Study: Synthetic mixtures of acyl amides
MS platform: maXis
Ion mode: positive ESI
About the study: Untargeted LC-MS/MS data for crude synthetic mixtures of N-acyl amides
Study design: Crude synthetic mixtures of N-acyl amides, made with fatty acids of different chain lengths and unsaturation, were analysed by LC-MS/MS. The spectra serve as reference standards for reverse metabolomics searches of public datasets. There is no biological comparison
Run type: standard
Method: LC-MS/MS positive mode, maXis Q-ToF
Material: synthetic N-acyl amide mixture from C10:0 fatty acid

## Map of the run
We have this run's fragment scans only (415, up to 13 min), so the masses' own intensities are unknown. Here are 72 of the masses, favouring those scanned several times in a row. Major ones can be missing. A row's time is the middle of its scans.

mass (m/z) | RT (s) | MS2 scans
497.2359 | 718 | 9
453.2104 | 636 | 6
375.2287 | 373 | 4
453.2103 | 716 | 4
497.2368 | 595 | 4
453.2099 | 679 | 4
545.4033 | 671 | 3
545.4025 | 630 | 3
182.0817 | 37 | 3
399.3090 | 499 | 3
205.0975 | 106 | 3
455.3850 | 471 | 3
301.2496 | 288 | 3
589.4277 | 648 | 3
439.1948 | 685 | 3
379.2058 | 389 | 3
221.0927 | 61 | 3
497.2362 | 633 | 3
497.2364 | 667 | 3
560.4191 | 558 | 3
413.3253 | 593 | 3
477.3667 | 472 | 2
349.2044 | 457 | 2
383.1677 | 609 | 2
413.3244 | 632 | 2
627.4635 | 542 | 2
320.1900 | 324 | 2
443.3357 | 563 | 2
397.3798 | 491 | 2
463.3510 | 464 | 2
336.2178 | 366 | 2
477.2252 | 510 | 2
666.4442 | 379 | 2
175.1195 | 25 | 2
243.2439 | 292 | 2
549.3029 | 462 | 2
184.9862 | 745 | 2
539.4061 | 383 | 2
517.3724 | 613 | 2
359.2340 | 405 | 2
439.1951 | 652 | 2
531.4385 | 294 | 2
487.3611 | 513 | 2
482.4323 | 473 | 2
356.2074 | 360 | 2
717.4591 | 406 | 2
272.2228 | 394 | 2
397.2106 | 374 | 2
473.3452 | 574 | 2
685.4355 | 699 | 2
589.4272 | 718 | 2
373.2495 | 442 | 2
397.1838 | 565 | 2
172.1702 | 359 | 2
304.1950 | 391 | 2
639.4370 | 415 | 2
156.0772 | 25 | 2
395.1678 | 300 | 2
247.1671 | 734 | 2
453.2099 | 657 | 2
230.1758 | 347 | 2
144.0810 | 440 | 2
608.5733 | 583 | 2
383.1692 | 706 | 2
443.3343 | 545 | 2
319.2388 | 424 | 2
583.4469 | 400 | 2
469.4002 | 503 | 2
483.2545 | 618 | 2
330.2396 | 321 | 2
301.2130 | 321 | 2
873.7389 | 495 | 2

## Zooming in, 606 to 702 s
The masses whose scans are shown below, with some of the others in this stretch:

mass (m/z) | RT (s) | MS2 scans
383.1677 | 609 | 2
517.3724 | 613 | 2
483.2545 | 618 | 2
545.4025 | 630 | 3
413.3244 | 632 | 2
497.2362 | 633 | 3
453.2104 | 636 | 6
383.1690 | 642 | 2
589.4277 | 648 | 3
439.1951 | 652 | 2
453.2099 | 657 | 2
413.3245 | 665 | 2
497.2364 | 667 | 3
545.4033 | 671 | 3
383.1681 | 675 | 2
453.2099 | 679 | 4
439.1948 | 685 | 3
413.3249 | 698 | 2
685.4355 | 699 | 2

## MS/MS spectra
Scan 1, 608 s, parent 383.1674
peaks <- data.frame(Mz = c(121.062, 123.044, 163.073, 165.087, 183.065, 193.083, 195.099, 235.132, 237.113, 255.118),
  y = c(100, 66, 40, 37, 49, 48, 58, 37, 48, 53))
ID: Best ion formula, uncertain: C17H28NaO8+. This scan alone may not settle the call.
Peak assignments:
237.113 C13H17O4+
235.132 C12H20NaO3+
195.099 C9H16NaO3+
183.065 C9H11O4+
163.073 C8H12NaO2+
123.044 C7H7O2+
121.062 C6H10NaO+

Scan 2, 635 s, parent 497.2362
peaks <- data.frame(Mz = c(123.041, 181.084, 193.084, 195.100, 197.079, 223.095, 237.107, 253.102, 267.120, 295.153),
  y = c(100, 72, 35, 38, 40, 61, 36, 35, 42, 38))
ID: C23H38NaO10+; most likely C23H38O10 as [M+Na]+. No structure assigned. This scan alone may not settle the call.
Peak assignments:
295.153 C14H24NaO5+
253.102 C20H13+
223.095 C10H16NaO4+
197.079 C8H14NaO4+
195.100 C9H16NaO3+
193.084 C9H14NaO3+
181.084 C8H14NaO3+
123.041 C5H8NaO2+

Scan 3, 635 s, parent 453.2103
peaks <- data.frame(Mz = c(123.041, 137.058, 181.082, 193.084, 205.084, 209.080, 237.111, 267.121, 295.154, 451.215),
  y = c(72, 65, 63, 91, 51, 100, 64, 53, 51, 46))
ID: Best ion formula, uncertain: C21H34NaO9+. This scan alone may not settle the call.
Peak assignments:
295.154 C16H23O5+
267.121 C12H20NaO5+
237.111 C11H18NaO4+
205.084 C10H14NaO3+
193.084 C9H14NaO3+
137.058 C6H10NaO2+
123.041 C5H8NaO2+

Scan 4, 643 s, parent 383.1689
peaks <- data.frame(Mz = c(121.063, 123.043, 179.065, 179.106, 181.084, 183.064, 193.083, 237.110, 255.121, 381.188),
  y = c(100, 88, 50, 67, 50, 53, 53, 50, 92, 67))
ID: C17H28NaO8+; most likely C17H28O8 as [M+Na]+. No structure assigned. This scan alone may not settle the call.
Peak assignments:
255.121 C11H20NaO5+
237.110 C11H18NaO4+
183.064 C7H12NaO4+
181.084 C8H14NaO3+
179.106 C9H16NaO2+
121.063 C6H10NaO+

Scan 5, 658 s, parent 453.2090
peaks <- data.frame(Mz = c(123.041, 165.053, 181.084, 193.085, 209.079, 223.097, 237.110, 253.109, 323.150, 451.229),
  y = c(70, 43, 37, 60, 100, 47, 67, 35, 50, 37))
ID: C21H34NaO9+; most likely C21H34O9 as [M+Na]+. No structure assigned.
Peak assignments:
323.150 C17H23O6+
237.110 C11H18NaO4+
223.097 C12H15O4+
209.079 C9H14NaO4+
193.085 C9H14NaO3+
181.084 C8H14NaO3+
165.053 C7H10NaO3+
123.041 C5H8NaO2+

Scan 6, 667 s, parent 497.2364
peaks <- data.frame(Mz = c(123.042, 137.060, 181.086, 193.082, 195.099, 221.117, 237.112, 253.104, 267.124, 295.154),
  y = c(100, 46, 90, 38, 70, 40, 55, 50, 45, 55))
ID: C23H38NaO10+; most likely C23H38O10 as [M+Na]+. No structure assigned. This scan alone may not settle the call.
Peak assignments:
295.154 C16H23O5+
267.124 C14H19O5+
237.112 C13H17O4+
221.117 C13H17O3+
195.099 C9H16NaO3+
181.086 C10H13O3+
137.060 C8H9O2+
123.042 C5H8NaO2+

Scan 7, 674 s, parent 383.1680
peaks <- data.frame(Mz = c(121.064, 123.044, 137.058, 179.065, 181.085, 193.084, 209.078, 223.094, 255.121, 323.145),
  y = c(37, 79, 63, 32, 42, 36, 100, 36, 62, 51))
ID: Best ion formula, uncertain: C17H28NaO8+.
Peak assignments:
255.121 C11H20NaO5+
223.094 C10H16NaO4+
193.084 C9H14NaO3+
137.058 C6H10NaO2+
123.044 C7H7O2+

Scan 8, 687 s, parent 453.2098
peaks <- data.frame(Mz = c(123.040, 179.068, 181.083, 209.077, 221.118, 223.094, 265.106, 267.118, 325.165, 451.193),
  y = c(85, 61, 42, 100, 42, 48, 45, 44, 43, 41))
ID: C21H34NaO9+; most likely C21H34O9 as [M+Na]+. No structure assigned.
Peak assignments:
325.165 C17H25O6+
265.106 C12H18NaO5+
223.094 C10H16NaO4+
221.118 C13H17O3+
181.083 C8H14NaO3+
179.068 C8H12NaO3+

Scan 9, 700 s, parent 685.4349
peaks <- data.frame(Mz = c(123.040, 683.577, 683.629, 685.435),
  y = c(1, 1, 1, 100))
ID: Best ion formula, uncertain: C42H63NaO4P+. This ion alone may not settle the call.

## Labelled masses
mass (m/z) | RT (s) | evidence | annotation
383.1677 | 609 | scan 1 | tentatively C17H28NaO8+
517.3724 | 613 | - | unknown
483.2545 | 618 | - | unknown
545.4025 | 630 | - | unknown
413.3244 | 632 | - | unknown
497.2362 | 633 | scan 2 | probably C23H38O10 [M+Na]+
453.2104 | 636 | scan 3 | tentatively C21H34NaO9+
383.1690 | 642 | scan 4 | probably C17H28O8 [M+Na]+
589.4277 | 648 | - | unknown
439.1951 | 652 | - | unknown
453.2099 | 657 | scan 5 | probably C21H34O9 [M+Na]+
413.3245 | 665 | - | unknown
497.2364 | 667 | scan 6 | probably C23H38O10 [M+Na]+
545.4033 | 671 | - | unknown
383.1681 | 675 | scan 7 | tentatively C17H28NaO8+
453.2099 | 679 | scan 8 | probably C21H34O9 [M+Na]+
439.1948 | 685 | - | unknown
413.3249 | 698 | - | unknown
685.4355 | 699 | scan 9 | tentatively C42H63NaO4P+